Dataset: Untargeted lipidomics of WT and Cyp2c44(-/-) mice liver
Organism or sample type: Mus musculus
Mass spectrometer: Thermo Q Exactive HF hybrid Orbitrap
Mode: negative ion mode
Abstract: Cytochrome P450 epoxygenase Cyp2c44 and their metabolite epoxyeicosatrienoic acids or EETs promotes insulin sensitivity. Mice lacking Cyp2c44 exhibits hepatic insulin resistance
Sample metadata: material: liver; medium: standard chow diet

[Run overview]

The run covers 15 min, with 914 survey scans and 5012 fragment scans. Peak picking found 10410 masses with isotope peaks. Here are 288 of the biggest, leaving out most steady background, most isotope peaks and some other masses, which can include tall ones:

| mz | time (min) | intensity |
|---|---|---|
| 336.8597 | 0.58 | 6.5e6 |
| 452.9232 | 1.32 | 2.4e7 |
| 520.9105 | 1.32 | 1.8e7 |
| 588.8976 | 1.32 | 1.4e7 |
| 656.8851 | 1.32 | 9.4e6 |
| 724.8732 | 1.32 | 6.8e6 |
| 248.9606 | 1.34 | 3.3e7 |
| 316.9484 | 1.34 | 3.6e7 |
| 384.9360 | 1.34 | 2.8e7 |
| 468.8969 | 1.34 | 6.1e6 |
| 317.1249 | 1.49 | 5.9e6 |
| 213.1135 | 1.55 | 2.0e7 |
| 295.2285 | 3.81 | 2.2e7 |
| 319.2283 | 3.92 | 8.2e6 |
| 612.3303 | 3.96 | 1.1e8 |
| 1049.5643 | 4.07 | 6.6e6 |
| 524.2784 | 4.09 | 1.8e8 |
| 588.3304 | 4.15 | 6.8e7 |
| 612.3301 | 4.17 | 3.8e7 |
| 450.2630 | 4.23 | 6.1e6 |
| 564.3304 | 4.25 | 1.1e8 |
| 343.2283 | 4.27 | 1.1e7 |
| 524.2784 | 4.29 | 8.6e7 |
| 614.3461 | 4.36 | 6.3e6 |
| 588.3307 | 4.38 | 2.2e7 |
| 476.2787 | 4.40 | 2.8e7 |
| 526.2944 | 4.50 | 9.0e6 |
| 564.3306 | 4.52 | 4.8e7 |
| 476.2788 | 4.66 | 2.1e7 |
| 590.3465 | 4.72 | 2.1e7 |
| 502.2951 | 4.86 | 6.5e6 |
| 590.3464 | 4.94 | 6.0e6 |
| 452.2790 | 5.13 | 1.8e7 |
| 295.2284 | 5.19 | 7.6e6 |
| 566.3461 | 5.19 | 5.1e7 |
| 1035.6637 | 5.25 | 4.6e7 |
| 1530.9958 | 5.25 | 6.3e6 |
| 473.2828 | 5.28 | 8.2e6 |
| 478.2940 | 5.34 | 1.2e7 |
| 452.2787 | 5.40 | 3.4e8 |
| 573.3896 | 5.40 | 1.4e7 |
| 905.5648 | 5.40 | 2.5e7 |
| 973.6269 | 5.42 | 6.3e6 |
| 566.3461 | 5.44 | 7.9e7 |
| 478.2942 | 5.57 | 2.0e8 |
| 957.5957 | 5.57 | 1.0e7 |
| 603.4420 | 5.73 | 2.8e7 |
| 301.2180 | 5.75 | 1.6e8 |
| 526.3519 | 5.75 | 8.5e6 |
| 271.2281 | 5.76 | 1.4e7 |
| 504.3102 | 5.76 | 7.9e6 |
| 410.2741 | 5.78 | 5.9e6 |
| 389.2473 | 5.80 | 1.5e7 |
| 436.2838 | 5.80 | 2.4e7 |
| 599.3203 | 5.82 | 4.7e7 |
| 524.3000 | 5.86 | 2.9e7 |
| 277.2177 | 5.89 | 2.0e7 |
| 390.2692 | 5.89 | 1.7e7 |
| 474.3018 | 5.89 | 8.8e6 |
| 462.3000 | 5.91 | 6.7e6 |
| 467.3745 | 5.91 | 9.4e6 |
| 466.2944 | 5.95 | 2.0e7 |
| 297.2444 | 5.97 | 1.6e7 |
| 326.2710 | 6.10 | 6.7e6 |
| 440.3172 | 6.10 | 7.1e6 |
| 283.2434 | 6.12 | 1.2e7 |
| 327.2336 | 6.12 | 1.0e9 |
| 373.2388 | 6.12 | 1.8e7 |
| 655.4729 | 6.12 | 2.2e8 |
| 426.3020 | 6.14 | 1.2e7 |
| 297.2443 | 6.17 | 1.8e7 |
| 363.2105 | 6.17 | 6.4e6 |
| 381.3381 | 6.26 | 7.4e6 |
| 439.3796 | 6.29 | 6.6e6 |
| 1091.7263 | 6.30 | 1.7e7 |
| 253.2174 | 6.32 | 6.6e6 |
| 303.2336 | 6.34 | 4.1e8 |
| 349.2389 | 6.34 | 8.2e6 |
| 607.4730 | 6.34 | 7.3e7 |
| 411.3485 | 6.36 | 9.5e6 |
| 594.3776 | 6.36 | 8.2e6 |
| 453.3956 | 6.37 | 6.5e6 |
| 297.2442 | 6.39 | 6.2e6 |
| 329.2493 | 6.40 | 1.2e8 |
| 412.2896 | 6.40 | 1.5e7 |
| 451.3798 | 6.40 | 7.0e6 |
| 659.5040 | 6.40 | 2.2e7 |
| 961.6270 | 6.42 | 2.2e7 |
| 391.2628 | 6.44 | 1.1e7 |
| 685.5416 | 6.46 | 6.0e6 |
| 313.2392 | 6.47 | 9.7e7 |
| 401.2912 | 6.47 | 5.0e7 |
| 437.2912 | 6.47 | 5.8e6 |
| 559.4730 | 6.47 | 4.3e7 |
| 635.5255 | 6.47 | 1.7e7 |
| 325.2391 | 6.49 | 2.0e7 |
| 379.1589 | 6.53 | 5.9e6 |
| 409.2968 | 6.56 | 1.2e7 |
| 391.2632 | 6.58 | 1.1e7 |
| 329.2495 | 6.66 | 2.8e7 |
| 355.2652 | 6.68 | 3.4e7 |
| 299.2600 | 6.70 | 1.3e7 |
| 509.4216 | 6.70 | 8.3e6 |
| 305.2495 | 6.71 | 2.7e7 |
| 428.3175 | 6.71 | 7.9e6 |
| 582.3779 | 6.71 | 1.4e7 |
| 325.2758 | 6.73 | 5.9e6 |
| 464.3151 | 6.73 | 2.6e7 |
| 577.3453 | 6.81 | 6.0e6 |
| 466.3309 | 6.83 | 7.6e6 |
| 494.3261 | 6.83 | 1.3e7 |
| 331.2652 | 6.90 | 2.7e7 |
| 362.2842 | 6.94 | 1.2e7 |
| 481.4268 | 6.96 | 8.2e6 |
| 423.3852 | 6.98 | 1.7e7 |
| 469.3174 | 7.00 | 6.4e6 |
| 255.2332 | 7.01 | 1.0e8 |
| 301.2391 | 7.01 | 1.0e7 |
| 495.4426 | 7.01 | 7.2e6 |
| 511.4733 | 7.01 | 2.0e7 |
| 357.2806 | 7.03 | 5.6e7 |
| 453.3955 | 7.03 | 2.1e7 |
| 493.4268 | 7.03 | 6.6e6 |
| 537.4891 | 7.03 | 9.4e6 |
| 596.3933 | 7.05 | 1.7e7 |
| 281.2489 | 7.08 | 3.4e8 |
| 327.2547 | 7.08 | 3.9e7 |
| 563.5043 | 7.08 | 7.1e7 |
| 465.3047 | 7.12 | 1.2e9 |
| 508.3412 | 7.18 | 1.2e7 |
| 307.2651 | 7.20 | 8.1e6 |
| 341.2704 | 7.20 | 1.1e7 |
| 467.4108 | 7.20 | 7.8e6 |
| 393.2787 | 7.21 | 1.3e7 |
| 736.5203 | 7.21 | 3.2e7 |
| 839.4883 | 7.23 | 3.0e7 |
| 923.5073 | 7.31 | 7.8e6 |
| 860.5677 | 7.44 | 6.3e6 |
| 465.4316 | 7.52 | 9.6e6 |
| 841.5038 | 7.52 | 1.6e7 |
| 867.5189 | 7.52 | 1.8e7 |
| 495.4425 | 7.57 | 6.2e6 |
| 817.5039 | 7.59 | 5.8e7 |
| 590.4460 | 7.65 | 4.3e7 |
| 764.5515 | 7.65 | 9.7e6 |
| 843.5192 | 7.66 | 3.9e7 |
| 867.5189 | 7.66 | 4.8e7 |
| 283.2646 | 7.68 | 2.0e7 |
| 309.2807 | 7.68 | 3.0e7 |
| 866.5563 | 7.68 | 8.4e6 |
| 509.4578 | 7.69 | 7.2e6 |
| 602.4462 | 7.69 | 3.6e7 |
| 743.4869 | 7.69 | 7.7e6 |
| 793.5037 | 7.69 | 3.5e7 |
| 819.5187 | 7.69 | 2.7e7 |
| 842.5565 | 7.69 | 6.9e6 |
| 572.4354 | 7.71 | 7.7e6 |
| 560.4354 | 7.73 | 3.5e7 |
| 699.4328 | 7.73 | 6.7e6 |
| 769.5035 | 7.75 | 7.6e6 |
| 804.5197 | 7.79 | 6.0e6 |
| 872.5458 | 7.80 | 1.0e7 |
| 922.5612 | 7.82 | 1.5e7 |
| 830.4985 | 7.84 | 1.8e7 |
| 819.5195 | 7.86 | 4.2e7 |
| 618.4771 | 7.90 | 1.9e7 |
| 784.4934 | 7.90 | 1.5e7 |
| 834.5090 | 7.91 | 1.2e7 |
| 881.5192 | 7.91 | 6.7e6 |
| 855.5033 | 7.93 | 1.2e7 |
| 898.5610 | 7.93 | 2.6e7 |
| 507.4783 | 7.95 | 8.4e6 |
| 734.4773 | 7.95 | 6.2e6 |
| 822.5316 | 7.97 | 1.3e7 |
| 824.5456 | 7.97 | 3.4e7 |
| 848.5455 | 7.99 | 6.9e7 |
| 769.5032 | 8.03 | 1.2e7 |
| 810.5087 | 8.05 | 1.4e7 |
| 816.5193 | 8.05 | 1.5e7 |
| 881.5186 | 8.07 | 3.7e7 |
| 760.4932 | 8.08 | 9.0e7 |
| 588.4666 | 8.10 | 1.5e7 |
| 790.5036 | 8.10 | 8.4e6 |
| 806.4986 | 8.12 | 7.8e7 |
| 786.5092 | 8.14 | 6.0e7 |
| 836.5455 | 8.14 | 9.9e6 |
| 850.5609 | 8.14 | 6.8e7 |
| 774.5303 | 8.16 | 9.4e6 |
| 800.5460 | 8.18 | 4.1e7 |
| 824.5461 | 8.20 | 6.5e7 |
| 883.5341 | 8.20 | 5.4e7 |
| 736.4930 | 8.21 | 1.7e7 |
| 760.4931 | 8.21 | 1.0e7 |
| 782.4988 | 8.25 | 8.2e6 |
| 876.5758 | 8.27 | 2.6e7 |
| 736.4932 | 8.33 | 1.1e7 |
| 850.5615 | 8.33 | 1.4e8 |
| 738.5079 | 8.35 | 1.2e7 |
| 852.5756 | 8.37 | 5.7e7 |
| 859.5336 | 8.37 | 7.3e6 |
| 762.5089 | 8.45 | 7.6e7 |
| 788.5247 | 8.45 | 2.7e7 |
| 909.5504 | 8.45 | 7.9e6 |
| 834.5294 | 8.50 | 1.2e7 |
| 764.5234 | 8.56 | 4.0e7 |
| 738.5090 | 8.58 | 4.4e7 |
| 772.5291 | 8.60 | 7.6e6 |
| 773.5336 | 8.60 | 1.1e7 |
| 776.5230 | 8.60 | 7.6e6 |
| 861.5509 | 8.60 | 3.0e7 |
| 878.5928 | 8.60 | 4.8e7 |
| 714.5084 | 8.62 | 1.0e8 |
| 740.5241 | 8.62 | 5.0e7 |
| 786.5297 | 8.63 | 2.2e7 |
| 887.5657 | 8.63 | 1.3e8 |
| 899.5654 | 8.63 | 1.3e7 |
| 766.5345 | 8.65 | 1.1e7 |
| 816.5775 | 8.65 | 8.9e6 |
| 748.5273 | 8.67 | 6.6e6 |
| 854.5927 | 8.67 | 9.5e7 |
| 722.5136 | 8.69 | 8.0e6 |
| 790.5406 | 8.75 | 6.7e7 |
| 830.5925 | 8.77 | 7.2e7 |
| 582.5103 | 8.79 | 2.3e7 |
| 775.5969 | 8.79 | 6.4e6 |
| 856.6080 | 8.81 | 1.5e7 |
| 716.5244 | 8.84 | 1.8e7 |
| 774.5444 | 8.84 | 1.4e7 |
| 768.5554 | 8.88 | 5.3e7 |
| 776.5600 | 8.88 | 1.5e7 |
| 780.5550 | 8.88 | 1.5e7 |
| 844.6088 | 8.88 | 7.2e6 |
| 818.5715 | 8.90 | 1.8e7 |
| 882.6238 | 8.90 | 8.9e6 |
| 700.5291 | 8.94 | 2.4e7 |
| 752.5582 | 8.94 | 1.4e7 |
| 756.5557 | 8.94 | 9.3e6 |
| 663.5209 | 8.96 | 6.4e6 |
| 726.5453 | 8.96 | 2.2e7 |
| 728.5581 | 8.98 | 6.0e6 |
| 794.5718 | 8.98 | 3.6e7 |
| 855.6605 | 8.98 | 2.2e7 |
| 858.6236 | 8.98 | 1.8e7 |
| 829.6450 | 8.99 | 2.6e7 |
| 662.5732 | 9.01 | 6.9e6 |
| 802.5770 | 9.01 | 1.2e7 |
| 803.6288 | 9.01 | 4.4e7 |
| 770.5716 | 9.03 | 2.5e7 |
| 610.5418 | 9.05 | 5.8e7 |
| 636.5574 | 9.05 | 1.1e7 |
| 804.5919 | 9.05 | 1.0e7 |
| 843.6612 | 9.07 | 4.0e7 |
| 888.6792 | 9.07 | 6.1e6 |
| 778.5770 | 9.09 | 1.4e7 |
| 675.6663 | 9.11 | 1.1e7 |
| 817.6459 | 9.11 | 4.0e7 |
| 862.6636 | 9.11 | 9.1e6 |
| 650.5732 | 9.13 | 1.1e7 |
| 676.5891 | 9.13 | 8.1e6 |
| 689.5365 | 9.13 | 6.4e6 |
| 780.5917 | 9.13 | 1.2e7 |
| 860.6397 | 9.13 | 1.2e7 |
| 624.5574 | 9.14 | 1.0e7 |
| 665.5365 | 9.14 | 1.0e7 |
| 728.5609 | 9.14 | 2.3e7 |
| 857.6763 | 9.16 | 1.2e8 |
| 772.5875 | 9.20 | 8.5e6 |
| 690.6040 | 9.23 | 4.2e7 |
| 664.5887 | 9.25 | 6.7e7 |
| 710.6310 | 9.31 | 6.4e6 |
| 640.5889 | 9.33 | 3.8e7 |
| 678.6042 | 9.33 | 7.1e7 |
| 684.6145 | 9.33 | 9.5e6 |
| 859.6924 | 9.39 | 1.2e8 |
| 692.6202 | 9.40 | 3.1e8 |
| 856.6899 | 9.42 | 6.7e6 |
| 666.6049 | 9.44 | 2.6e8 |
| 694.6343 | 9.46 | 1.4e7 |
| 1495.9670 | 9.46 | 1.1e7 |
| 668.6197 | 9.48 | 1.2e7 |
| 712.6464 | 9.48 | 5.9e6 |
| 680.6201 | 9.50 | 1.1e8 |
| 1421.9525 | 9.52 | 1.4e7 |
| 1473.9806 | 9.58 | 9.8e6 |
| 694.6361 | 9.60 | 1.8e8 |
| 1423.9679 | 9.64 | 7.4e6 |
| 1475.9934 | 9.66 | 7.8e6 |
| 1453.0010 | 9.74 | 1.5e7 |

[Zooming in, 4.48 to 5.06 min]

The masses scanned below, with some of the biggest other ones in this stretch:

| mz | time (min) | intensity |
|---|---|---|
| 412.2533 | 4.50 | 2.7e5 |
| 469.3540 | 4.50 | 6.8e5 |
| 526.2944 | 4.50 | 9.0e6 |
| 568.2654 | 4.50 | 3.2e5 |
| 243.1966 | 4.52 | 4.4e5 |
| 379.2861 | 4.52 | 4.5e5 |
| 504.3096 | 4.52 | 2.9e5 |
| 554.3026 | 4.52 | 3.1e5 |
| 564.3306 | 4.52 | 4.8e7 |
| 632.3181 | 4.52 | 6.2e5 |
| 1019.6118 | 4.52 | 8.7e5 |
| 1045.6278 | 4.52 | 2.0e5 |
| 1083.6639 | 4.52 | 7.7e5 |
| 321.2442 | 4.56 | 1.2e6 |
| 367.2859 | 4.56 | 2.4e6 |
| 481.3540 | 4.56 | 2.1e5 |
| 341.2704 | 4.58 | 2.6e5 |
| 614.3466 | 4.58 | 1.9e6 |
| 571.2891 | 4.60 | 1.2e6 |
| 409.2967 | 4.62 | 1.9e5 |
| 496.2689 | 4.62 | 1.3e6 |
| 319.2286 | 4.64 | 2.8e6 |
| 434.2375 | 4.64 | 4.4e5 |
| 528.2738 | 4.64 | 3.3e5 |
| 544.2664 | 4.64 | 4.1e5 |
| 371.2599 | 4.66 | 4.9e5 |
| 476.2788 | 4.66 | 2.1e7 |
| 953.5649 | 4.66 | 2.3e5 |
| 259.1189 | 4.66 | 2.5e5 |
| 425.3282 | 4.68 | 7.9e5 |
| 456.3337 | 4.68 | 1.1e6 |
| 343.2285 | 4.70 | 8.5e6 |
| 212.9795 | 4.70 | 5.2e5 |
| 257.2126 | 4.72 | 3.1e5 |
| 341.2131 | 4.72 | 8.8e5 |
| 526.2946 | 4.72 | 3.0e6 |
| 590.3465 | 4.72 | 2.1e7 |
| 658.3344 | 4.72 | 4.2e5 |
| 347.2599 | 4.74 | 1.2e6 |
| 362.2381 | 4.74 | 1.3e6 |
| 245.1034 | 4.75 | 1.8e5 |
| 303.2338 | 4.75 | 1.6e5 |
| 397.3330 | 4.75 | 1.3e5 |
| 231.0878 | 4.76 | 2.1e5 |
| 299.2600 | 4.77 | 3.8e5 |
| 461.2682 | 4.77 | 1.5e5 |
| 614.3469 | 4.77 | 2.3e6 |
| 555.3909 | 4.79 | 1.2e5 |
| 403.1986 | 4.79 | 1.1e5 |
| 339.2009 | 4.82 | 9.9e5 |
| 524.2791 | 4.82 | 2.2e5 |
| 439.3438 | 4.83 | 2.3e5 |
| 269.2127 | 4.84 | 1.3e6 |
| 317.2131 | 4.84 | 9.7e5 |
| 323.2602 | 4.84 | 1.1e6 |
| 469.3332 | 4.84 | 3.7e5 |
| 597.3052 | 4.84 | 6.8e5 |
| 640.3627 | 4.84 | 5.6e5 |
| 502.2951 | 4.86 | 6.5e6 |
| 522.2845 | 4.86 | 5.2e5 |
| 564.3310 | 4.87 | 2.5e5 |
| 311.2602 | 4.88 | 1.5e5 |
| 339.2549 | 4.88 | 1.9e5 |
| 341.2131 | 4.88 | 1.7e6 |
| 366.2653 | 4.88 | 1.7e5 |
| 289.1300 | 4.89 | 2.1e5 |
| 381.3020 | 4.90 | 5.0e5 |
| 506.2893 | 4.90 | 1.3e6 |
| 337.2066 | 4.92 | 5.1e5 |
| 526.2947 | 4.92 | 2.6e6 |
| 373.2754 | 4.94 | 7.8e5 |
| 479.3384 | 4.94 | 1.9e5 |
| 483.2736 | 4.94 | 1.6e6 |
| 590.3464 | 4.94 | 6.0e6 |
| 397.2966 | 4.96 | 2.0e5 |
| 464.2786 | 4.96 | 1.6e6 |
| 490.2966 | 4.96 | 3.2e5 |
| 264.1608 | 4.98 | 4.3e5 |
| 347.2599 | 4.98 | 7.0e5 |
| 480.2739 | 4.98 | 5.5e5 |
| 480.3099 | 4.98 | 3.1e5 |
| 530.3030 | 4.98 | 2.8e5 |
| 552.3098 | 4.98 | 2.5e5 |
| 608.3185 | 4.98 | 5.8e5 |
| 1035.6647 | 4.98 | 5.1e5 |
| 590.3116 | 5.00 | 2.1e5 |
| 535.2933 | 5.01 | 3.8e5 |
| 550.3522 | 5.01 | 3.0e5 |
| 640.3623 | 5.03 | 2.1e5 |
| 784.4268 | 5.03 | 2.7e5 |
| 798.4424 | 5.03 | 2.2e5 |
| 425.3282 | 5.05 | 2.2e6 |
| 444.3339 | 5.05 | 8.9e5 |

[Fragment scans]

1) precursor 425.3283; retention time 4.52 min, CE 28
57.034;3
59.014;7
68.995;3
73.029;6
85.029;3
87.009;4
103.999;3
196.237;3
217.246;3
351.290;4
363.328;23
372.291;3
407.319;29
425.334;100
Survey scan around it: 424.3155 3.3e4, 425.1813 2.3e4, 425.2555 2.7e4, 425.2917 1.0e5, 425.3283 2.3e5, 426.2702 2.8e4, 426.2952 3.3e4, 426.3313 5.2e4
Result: Mass differences fit H2O to 407.319. Tentative formulas, best first: C25H45O5- 0.96. If C25H45O5-: fragments: 407.319 C25H43O4-, 363.328 C24H43O2-, 351.290 C22H39O3-, 87.009 C3H3O3-, 85.029 C4H5O2-, 73.029 C3H5O2-, 59.014 C2H3O2-, 57.034 C3H5O-.

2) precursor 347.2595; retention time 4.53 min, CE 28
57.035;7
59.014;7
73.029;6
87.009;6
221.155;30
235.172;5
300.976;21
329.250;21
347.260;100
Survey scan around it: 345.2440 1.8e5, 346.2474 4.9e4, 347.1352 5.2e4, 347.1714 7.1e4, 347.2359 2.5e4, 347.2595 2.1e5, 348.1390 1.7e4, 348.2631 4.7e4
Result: Ion formula C22H35O3-; adduct and structure open.
Structure candidates for C22H36O3 [M-H]-, most likely first: 0.09 CCCCCC(O)C=CC1CC2CC(C2)C1CC=CCCCC(=O)O; 0.04 CC(CCCCCC1C(=O)CCC1C=CCC1CCCCC1)C(=O)O; 0.87 not listed
Annotated peaks: 57.035 C3H5O-; 59.014 C2H3O2-; 73.029 C3H5O2-; 87.009 C3H3O3-; 221.155 C14H21O2-; 235.172 C15H23O2-; 329.250 C22H33O2- (loss of H2O); 347.260 C22H35O3- (precursor)

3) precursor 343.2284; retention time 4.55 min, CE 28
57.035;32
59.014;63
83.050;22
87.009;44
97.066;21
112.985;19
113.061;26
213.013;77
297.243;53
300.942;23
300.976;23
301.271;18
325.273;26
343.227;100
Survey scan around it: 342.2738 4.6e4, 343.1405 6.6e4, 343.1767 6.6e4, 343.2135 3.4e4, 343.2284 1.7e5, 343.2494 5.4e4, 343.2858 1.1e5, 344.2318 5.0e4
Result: Ion formula C22H31O3-; adduct and structure open. The spectrum may be mixed.

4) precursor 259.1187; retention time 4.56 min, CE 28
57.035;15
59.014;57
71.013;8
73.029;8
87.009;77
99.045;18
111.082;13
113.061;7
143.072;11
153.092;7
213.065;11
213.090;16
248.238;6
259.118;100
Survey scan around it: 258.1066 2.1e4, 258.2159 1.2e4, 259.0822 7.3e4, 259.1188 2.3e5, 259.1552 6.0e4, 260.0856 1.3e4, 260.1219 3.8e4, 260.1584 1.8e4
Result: Ion formula C12H19O6-; adduct and structure open.
Annotated peaks: 57.035 C3H5O-; 59.014 C2H3O2-; 71.013 C3H3O2-; 73.029 C3H5O2-; 87.009 C3H3O3-; 99.045 C5H7O2-; 111.082 C7H11O-; 113.061 C6H9O2-; 143.072 C7H11O3-; 153.092 C9H13O2-; 259.118 C12H19O6- (precursor)

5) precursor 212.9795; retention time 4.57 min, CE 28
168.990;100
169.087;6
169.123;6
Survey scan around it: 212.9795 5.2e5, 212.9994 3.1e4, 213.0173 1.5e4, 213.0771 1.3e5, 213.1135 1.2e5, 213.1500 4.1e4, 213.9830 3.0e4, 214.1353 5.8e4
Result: Likely PFBA, O=C(O)C(F)(F)C(F)(F)C(F)(F)F or a close isomer (C4HF7O2, [M-H]-). Likely class: Alkyl halides.
Structure candidates for C4HF7O2 [M-H]-, most likely first: 0.49 PFBA, O=C(O)C(F)(F)C(F)(F)C(F)(F)F; 0.51 not listed
Annotated peaks: 168.990 C3F7- (loss of CO2)

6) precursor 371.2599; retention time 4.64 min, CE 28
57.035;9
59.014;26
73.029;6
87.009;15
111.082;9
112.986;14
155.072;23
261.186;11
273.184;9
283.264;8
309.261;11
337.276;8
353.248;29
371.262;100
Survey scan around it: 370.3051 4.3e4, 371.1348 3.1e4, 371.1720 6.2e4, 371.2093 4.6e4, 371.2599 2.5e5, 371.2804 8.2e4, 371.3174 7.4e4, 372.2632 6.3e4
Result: Tentative formulas, best first: C24H35O3- 0.97. If right, neutral C24H36O3, [M-H]-. If C24H35O3-: fragment formulas: 353.248 C24H33O2-, 309.261 C23H33-, 261.186 C17H25O2-, 155.072 C8H11O3-, 111.082 C7H11O-, 87.009 C3H3O3-, 73.029 C3H5O2-, 59.014 C2H3O2-, 57.035 C3H5O-. The spectrum may be mixed.

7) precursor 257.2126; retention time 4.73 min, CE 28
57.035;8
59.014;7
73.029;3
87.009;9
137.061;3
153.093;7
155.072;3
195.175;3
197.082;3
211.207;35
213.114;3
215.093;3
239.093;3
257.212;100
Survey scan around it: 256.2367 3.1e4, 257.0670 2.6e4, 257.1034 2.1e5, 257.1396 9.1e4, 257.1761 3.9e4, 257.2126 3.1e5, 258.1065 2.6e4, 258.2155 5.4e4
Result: Ion formula C15H29O3-; adduct and structure open. Likely class: Fatty Acyls.
Annotated peaks: 57.035 C3H5O-; 59.014 C2H3O2-; 73.029 C3H5O2-; 87.009 C3H3O3-; 195.175 C13H23O- (loss of C2H6O2); 211.207 C14H27O- (loss of CH2O2); 257.212 C15H29O3- (precursor)

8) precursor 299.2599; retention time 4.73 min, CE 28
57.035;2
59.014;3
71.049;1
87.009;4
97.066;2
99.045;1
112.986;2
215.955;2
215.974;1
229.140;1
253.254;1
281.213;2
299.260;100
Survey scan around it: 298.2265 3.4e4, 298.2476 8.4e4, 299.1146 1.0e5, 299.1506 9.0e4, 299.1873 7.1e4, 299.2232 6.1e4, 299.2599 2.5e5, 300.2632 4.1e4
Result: Ion formula C18H35O3-; adduct and structure open.
Annotated peaks: 57.035 C3H5O-; 59.014 C2H3O2-; 87.009 C3H3O3-; 97.066 C6H9O-; 99.045 C5H7O2-; 253.254 C17H33O- (loss of CH2O2); 299.260 C18H35O3- (precursor)

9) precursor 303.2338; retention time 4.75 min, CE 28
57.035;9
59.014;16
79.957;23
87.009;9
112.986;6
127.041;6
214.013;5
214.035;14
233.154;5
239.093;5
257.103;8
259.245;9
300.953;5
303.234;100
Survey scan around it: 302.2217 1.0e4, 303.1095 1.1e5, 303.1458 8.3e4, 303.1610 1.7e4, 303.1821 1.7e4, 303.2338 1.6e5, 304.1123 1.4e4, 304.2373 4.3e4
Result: Ion formula C20H31O2-; adduct and structure open. This scan alone may not settle the call. The spectrum may be mixed.

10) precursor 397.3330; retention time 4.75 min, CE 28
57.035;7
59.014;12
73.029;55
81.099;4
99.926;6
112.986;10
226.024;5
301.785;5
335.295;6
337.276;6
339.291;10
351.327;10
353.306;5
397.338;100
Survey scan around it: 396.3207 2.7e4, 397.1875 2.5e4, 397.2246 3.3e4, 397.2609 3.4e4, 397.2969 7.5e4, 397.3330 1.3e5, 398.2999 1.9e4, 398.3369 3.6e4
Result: Tentative formulas, best first: C24H45O4- 0.96. If C24H45O4-: assigned ions: 353.306 C22H41O3-, 351.327 C23H43O2-, 339.291 C21H39O3-, 337.276 C21H37O3-, 335.295 C22H39O2-, 73.029 C3H5O2-, 59.014 C2H3O2-, 57.035 C3H5O-. The spectrum may be mixed.

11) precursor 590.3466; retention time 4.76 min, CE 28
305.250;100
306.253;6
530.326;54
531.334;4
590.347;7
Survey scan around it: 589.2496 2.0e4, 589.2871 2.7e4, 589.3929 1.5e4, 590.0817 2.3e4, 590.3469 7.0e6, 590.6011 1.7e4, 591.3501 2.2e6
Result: Lipid: LPC 20:3 (C28H52NO7P, [M+HCOO]-).
Annotated peaks: 305.250 C20H33O2-; 530.326 C27H49NO7P- (loss of C2H4O2); 590.347 C29H53NO9P- (precursor)

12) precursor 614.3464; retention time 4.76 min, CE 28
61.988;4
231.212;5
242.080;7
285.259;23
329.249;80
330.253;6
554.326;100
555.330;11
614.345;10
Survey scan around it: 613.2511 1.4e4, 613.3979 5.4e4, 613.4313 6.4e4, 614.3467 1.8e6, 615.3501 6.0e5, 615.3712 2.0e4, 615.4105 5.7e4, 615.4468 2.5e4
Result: Level 3: LPC 22:5 | C30H52NO7P | [M+HCOO]-. Double-bond position and branching are not determined.
Annotated peaks: 231.212 C17H27-; 242.080 C7H17NO6P-; 285.259 C21H33-; 329.249 C22H33O2-; 554.326 C29H49NO7P- (loss of C2H4O2); 614.345 C31H53NO9P- (precursor)

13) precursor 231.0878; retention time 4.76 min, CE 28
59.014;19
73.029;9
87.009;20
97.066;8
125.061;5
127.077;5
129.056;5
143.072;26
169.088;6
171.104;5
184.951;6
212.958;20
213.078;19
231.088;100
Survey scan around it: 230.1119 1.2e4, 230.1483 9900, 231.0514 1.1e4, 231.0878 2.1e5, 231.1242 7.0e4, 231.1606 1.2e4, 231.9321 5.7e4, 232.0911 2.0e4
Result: Ion formula C10H15O6-; adduct and structure open.
Annotated peaks: 59.014 C2H3O2-; 73.029 C3H5O2-; 87.009 C3H3O3-; 97.066 C6H9O-; 125.061 C7H9O2-; 127.077 C7H11O2-; 129.056 C6H9O3-; 143.072 C7H11O3- (loss of C3H4O3); 169.088 C9H13O3- (loss of CH2O3); 213.078 C10H13O5- (loss of H2O); 231.088 C10H15O6- (precursor)

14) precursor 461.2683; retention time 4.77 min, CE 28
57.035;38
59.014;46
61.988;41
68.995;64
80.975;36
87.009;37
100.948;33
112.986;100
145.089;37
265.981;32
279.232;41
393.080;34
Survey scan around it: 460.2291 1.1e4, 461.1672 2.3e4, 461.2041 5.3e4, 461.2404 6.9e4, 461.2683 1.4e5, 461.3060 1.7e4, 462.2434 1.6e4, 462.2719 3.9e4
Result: Best ion formula, uncertain: C23H42O7P-. This scan alone may not settle the call. Some main peaks are unassigned, so the spectrum may be mixed. The spectrum may be mixed.

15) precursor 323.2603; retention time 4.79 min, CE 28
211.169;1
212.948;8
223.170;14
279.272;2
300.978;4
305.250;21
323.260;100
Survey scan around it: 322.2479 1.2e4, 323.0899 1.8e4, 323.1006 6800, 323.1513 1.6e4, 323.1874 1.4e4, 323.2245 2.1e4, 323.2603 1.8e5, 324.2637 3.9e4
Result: Tentatively the lipid FA 20:2;O (C20H36O3, [M-H]-).
Annotated peaks: 223.170 C14H23O2-; 305.250 C20H33O2- (loss of H2O); 323.260 C20H35O3- (precursor)

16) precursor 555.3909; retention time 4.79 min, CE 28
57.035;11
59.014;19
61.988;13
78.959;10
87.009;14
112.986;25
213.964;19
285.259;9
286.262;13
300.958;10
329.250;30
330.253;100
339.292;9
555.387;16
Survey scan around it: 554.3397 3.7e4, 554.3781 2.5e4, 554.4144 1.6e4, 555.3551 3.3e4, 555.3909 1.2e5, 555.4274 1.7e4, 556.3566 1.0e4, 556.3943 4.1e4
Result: Best ion formula, uncertain: C31H55O8-. Another ion of the same compound would help confirm this.

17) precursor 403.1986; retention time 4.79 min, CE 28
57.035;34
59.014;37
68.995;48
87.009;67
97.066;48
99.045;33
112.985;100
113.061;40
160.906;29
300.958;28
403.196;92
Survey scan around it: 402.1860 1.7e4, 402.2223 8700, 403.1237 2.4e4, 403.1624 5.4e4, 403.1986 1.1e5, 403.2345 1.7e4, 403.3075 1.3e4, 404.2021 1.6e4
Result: Best ion formula, uncertain: C19H31O9-. The call may need more than this one scan. The spectrum may be mixed.
Annotated peaks: 57.035 C3H5O-; 59.014 C2H3O2-; 87.009 C3H3O3-; 97.066 C6H9O-; 99.045 C5H7O2-; 113.061 C6H9O2-; 403.196 C19H31O9- (precursor)

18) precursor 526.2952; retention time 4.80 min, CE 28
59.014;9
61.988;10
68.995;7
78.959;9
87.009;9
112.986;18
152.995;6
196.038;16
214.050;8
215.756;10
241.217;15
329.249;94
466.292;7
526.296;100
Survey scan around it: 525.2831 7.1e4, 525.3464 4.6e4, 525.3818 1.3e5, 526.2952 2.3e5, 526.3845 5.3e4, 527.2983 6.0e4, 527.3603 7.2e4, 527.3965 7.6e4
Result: [M-H]- of LPE 22:5, C27H46NO7P (rule-based lipid annotation). The chain is known only by its carbons and double bonds.
Annotated peaks: 59.014 C2H3O2-; 78.959 O3P-; 87.009 C3H3O3-; 152.995 C3H6O5P-; 196.038 C5H11NO5P-; 214.050 C5H13NO6P-; 241.217 C15H29O2-; 329.249 C22H33O2-; 526.296 C27H45NO7P- (precursor)

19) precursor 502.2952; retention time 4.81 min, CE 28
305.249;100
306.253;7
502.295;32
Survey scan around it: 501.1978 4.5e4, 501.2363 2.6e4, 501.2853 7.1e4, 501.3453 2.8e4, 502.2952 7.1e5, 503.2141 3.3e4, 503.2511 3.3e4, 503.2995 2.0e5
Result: Lipid: LPE 20:3 (C25H46NO7P, [M-H]-). Double-bond position and branching are not determined.
Annotated peaks: 305.249 C20H33O2-; 502.295 C25H45NO7P- (precursor)

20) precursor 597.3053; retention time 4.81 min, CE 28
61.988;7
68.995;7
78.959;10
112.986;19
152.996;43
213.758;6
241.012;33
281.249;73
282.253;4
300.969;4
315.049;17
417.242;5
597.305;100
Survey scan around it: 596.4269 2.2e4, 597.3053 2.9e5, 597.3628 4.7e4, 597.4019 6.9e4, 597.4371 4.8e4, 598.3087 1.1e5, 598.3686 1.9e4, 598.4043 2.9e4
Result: [M-H]- of LPI 18:1, C27H51O12P (rule-based lipid annotation). The chain is known only by its carbons and double bonds.
Annotated peaks: 78.959 O3P-; 152.996 C3H6O5P-; 241.012 C6H10O8P-; 281.249 C18H33O2-; 315.049 C9H16O10P-; 417.242 C21H38O6P-; 597.305 C27H50O12P- (precursor)

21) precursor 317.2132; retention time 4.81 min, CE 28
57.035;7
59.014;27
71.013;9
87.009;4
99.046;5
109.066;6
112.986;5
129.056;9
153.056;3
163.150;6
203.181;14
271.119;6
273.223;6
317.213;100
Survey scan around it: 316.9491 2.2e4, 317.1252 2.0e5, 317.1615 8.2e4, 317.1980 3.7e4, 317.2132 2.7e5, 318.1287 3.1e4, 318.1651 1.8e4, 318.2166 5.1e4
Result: Tentatively the lipid FA 20:5;O (C20H30O3, [M-H]-). The spectrum may be mixed.
Annotated peaks: 57.035 C3H5O-; 59.014 C2H3O2-; 87.009 C3H3O3-; 99.046 C5H7O2-; 109.066 C7H9O-; 129.056 C6H9O3-; 153.056 C8H9O3-; 163.150 C12H19-; 203.181 C15H23-; 273.223 C19H29O- (loss of CO2); 317.213 C20H29O3- (precursor)

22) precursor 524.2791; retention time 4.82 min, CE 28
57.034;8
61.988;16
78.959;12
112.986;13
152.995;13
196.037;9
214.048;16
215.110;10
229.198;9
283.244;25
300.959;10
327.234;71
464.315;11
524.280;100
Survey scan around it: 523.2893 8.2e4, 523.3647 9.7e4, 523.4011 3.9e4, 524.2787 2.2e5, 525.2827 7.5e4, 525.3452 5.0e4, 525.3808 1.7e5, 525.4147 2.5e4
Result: Lipid: LPE 22:6 (C27H44NO7P, [M-H]-). The chain is known only by its carbons and double bonds.
Annotated peaks: 57.034 C3H5O-; 78.959 O3P-; 152.995 C3H6O5P-; 196.037 C5H11NO5P-; 283.244 C21H31-; 327.234 C22H31O2-; 524.280 C27H43NO7P- (precursor)

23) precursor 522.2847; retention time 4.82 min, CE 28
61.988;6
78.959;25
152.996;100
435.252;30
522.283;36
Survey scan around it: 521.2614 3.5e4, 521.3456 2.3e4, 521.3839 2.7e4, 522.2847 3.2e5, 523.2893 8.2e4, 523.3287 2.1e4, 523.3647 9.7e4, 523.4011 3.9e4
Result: Ion formula C24H45NO9P-; adduct and structure open. Likely class: Glycerophospholipids.
Annotated peaks: 78.959 O3P-; 152.996 C3H6O5P-; 435.252 C21H40O7P- (loss of C3H5NO2); 522.283 C24H45NO9P- (precursor)

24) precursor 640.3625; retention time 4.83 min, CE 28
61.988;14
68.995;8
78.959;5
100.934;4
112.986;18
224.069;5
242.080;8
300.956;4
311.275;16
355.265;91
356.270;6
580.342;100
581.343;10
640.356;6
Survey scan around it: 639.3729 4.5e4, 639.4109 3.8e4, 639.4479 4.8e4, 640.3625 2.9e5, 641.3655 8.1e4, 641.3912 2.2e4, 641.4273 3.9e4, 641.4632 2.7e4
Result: Fragments are those of a lysophosphatidylcholine. Mass fits LPC 24:6, C32H54NO7P, as [M+HCOO]-. Double-bond position and branching are not determined.
Annotated peaks: 78.959 O3P-; 224.069 C7H15NO5P-; 242.080 C7H17NO6P-; 311.275 C23H35-; 355.265 C24H35O2-; 580.342 C31H51NO7P- (loss of C2H4O2); 640.356 C33H55NO9P- (precursor)

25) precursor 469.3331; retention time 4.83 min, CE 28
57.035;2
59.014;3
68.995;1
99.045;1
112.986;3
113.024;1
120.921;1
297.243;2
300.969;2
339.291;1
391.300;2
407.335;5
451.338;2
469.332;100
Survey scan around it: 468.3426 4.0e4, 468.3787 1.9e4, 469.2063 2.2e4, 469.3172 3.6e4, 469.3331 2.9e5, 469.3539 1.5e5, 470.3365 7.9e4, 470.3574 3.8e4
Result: C30H45O4-; most likely C30H46O4 as [M-H]-. No structure assigned.

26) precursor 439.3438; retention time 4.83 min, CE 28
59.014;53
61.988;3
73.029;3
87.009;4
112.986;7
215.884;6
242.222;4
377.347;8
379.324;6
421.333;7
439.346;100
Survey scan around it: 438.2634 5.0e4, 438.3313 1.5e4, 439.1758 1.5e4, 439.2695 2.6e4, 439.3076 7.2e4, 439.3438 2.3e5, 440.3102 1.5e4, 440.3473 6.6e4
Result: Ion formula C26H47O5-; adduct and structure open.
Annotated peaks: 59.014 C2H3O2-; 73.029 C3H5O2-; 87.009 C3H3O3-; 379.324 C24H43O3- (loss of C2H4O2); 421.333 C26H45O4- (loss of H2O); 439.346 C26H47O5- (precursor)

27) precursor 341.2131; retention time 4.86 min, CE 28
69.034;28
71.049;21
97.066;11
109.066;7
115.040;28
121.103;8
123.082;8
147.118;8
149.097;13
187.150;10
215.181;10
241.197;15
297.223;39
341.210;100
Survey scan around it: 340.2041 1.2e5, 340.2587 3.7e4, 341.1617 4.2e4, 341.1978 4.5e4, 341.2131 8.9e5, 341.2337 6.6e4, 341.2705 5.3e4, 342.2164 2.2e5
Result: FA 22:7;O, C22H30O3, [M-H]- (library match). Belongs to fatty acid.
Annotated peaks: 69.034 C4H5O-; 71.049 C4H7O-; 97.066 C6H9O-; 109.066 C7H9O-; 115.040 C5H7O3-; 121.103 C9H13-; 123.082 C8H11O-; 147.118 C11H15-; 149.097 C10H13O-; 187.150 C14H19-; 215.181 C16H23-; 241.197 C18H25-; 297.223 C21H29O- (loss of CO2); 341.210 C22H29O3- (precursor)

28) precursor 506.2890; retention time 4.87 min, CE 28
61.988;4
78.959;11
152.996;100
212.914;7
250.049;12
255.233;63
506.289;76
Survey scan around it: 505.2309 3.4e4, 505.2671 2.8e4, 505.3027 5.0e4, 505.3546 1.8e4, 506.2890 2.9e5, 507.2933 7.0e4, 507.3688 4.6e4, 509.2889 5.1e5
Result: C24H45NO8P-; most likely C24H46NO8P as [M-H]-. No structure assigned. Likely class: Glycerophospholipids.
Structure candidates for C24H46NO8P [M-H]-, most likely first: 0.07 CCCCCCCCCCCCCCCC(=O)OCC(COP(=O)(O)O)OC(=O)C1CCCN1 (in silico); 0.05 CCCCCCCCCCCCCCCC(=O)OCC(O)COP(=O)(O)OCCN=CCC=O (in silico); 0.04 C=CC(=O)NCCOP(=O)(O)OCC(O)COC(=O)CCCCCCCCCCCCCCC (in silico); 0.84 not listed
Annotated peaks: 78.959 O3P-; 152.996 C3H6O5P-; 250.049 C8H13NO6P-; 255.233 C16H31O2-; 506.289 C24H45NO8P- (precursor)

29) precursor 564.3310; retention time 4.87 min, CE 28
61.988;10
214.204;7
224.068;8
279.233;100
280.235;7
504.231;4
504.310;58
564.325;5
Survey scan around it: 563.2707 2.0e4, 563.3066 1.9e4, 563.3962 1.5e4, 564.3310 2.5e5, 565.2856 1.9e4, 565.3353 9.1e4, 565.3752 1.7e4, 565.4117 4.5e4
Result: LPC 18:2, C26H50NO7P, [M+HCOO]-; lysophosphatidylcholine by its class-specific fragments.
Annotated peaks: 279.233 C18H31O2-; 504.310 C25H47NO7P- (loss of C2H4O2); 564.325 C27H51NO9P- (precursor)

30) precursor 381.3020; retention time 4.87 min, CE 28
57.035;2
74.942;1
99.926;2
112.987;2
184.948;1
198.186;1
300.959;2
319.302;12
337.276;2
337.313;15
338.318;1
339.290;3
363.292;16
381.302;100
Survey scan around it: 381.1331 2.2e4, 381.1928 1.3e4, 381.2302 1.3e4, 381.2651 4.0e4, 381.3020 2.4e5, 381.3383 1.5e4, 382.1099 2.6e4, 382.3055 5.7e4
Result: C23H41O4-; most likely C23H42O4 as [M-H]-. No structure assigned.
Annotated peaks: 57.035 C3H5O-; 319.302 C22H39O- (loss of CH2O3); 337.276 C21H37O3- (loss of C2H4O); 337.313 C22H41O2- (loss of CO2); 339.290 C21H39O3- (loss of C2H2O); 363.292 C23H39O3- (loss of H2O); 381.302 C23H41O4- (precursor)

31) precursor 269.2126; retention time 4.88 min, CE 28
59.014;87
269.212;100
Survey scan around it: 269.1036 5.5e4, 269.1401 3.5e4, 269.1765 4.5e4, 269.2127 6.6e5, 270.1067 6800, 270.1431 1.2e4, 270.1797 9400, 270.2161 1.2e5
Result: C16H29O3-; most likely C16H30O3 as [M-H]-. No structure assigned.
Annotated peaks: 59.014 C2H3O2-; 269.212 C16H29O3- (precursor)

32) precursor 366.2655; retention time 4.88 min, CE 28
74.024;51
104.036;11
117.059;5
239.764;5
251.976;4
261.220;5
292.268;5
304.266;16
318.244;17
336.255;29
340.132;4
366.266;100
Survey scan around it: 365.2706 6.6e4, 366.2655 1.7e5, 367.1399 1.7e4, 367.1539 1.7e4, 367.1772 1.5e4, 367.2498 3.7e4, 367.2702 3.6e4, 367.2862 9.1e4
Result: Tentatively the lipid FA 18:2 amide of serine (C21H37NO4, [M-H]-).
Annotated peaks: 74.024 C2H4NO2-; 104.036 C3H6NO3-; 304.266 C20H34NO- (loss of CH2O3); 318.244 C20H32NO2- (loss of CH4O2); 336.255 C20H34NO3- (loss of CH2O); 366.266 C21H36NO4- (precursor)

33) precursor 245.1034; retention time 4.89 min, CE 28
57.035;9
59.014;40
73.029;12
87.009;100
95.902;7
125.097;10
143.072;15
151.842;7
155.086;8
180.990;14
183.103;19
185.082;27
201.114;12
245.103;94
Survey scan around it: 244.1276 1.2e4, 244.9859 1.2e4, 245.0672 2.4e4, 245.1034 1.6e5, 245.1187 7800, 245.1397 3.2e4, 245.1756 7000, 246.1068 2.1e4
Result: Ion formula C11H17O6-; adduct and structure open.
Annotated peaks: 57.035 C3H5O-; 59.014 C2H3O2-; 73.029 C3H5O2-; 87.009 C3H3O3-; 125.097 C8H13O-; 143.072 C7H11O3-; 183.103 C10H15O3- (loss of CH2O3); 185.082 C9H13O4- (loss of C2H4O2); 201.114 C10H17O4- (loss of CO2); 245.103 C11H17O6- (precursor)

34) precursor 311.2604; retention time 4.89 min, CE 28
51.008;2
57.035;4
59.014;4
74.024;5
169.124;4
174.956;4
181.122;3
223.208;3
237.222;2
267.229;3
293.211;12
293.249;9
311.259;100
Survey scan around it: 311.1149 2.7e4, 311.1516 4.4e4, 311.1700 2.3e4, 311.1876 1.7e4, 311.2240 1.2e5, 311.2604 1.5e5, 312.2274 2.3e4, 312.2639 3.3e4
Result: Best ion formula, uncertain: C19H35O3-. The spectrum may be mixed.
Structure candidates for C19H36O3 [M-H]-, most likely first: 0.05 4-oxononadecanoic acid, CCCCCCCCCCCCCCCC(=O)CCC(=O)O; 0.03 12-oxononadecanoic acid, CCCCCCCC(=O)CCCCCCCCCCC(=O)O (in silico); 0.92 not listed
Annotated peaks: 57.035 C3H5O-; 59.014 C2H3O2-; 169.124 C10H17O2-; 223.208 C15H27O- (loss of C4H8O2); 237.222 C16H29O- (loss of C3H6O2); 293.249 C19H33O2- (loss of H2O); 311.259 C19H35O3- (precursor)

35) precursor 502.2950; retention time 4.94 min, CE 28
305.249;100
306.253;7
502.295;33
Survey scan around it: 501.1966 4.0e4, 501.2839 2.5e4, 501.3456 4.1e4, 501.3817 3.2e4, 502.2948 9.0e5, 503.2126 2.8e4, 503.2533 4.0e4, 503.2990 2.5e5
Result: [M-H]- of LPE 20:3, C25H46NO7P (rule-based lipid annotation). The chain is known only by its carbons and double bonds.
Annotated peaks: 305.249 C20H33O2-; 502.295 C25H45NO7P- (precursor)

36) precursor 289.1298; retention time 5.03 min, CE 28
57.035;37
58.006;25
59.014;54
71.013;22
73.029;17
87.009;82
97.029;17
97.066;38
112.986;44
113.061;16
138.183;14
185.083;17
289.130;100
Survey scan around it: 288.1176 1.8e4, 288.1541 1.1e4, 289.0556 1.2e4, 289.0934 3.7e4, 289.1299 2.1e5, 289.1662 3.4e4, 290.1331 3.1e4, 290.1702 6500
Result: Best ion formula, uncertain: C13H21O7-.
Annotated peaks: 57.035 C3H5O-; 59.014 C2H3O2-; 71.013 C3H3O2-; 73.029 C3H5O2-; 87.009 C3H3O3-; 97.029 C5H5O2-; 97.066 C6H9O-; 113.061 C6H9O2-; 185.083 C9H13O4-; 289.130 C13H21O7- (precursor)

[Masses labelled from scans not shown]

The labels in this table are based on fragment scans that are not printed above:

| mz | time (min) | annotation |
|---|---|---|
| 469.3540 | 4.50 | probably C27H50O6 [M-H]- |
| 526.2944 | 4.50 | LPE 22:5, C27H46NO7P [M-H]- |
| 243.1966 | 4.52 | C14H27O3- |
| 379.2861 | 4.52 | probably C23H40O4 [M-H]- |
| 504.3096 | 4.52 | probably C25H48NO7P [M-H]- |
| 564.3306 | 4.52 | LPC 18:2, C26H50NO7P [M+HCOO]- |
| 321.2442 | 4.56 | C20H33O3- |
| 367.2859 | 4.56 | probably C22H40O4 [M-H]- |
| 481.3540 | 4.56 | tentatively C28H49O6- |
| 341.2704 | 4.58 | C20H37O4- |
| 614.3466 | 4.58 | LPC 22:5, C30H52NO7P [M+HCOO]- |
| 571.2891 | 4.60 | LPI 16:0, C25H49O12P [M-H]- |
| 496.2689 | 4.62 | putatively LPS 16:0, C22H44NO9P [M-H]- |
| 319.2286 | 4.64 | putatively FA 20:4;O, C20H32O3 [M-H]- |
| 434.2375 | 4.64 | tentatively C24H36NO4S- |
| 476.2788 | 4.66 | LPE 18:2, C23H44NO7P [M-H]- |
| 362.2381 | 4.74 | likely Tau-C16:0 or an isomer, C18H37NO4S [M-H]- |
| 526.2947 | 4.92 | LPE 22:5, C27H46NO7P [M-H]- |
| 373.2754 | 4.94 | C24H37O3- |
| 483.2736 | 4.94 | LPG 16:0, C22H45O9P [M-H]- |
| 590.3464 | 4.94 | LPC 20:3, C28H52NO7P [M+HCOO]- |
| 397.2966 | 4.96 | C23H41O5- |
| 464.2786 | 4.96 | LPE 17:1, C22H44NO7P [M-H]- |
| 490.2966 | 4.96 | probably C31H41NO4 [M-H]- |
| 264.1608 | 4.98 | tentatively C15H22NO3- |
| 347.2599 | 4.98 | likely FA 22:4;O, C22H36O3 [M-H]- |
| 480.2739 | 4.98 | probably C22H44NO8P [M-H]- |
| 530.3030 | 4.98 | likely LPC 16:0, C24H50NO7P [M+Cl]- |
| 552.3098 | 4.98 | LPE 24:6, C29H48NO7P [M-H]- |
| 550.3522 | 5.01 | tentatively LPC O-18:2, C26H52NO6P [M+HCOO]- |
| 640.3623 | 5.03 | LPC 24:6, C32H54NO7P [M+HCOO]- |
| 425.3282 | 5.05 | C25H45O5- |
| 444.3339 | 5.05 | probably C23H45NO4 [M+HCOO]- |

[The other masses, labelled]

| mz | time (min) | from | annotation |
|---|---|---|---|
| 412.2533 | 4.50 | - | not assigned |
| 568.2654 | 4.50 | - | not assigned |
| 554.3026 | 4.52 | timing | probably [M+Cl]- of the molecule that gives 564.3306 (LPC 18:2) |
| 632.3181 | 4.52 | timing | probably [M+HCOO+HCOONa]- of the molecule that gives 564.3306 (LPC 18:2) |
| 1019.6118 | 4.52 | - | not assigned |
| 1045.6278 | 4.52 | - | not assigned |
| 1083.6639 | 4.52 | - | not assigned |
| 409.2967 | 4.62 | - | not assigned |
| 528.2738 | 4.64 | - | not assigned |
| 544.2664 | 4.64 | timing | probably [M-H+HCOONa]- of the molecule that gives 476.2788 (LPE 18:2) |
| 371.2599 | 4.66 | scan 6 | not assigned |
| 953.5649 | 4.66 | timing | probably [2M-H]- of the molecule that gives 476.2788 (LPE 18:2) |
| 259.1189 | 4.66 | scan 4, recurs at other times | C12H19O6- (perhaps background, or a peak's tail) |
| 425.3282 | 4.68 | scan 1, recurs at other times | not assigned (perhaps background, or a peak's tail) |
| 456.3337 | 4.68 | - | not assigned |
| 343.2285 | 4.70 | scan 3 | probably C22H31O3- (the spectrum may be mixed) |
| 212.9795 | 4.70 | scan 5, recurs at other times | likely PFBA or an isomer, C4HF7O2 [M-H]-, usually a lab contaminant (perhaps background, or a peak's tail) |
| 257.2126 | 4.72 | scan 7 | C15H29O3- |
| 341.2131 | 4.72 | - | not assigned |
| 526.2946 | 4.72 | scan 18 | LPE 22:5, C27H46NO7P [M-H]- |
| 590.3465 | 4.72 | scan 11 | LPC 20:3, C28H52NO7P [M+HCOO]- |
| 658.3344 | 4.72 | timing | probably [M+HCOO+HCOONa]- of the molecule that gives 590.3465 (LPC 20:3) |
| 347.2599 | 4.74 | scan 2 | C22H35O3- |
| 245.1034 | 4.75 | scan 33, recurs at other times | C11H17O6- (perhaps background, or a peak's tail) |
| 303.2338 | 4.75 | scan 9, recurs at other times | probably C20H31O2- (the spectrum may be mixed) (perhaps background, or a peak's tail) |
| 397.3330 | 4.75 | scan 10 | not assigned |
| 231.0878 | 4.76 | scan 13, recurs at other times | C10H15O6- (perhaps background, or a peak's tail) |
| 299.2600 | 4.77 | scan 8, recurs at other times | C18H35O3- (perhaps background, or a peak's tail) |
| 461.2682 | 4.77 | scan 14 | tentatively C23H42O7P- (the spectrum may be mixed) |
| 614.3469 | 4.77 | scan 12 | LPC 22:5, C30H52NO7P [M+HCOO]- |
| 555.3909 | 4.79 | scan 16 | tentatively C31H55O8- |
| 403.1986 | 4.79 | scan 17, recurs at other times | tentatively C19H31O9- (the spectrum may be mixed) (perhaps background, or a peak's tail) |
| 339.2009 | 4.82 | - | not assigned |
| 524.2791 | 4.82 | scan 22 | LPE 22:6, C27H44NO7P [M-H]- |
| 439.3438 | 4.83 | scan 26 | C26H47O5- |
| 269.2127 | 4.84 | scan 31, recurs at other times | probably C16H30O3 [M-H]- (perhaps background, or a peak's tail) |
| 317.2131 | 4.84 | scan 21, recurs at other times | tentatively FA 20:5;O, C20H30O3 [M-H]- (the spectrum may be mixed) (perhaps background, or a peak's tail) |
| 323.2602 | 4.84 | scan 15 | tentatively FA 20:2;O, C20H36O3 [M-H]- |
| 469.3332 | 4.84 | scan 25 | probably C30H46O4 [M-H]- |
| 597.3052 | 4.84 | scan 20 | LPI 18:1, C27H51O12P [M-H]- |
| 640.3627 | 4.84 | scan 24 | LPC 24:6, C32H54NO7P [M+HCOO]- |
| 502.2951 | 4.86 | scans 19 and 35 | LPE 20:3, C25H46NO7P [M-H]- |
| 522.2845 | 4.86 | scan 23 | C24H45NO9P- |
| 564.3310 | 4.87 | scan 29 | LPC 18:2, C26H50NO7P [M+HCOO]- |
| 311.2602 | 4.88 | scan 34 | tentatively C19H35O3- (the spectrum may be mixed) |
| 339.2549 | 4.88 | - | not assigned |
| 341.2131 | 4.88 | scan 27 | putatively FA 22:7;O, C22H30O3 [M-H]- |
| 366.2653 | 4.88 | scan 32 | tentatively FA 18:2 amide of serine, C21H37NO4 [M-H]- |
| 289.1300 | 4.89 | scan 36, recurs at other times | tentatively C13H21O7- (perhaps background, or a peak's tail) |
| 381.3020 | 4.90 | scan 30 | probably C23H42O4 [M-H]- |
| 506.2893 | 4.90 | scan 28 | probably C24H46NO8P [M-H]- |
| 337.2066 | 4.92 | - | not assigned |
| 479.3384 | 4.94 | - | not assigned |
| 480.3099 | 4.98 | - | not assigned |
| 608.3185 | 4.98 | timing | probably [M+CF3COO]- of the molecule that gives 530.3030 (likely LPC 16:0) |
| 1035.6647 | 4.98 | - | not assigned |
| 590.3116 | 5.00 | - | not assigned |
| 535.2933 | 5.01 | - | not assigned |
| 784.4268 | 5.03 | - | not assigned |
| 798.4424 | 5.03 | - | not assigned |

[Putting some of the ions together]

- At 4.52 min, 3 masses probably come from one molecule, LPC 18:2 (C26H50NO7P): 564.3306 [M+HCOO]-, 554.3026 [M+Cl]- and 632.3181 [M+HCOO+HCOONa]-.
- At 4.66 min, 3 masses probably come from one molecule, LPE 18:2 (C23H44NO7P): 476.2788 [M-H]-, 544.2664 [M-H+HCOONa]- and 953.5649 [2M-H]-.
- At 4.72 min, 2 masses probably come from one molecule, LPC 20:3 (C28H52NO7P): 590.3465 [M+HCOO]- and 658.3344 [M+HCOO+HCOONa]-.
- At 4.98 min, 2 masses probably come from one molecule, likely LPC 16:0 (C24H50NO7P): 530.3030 [M+Cl]- and 608.3185 [M+CF3COO]-.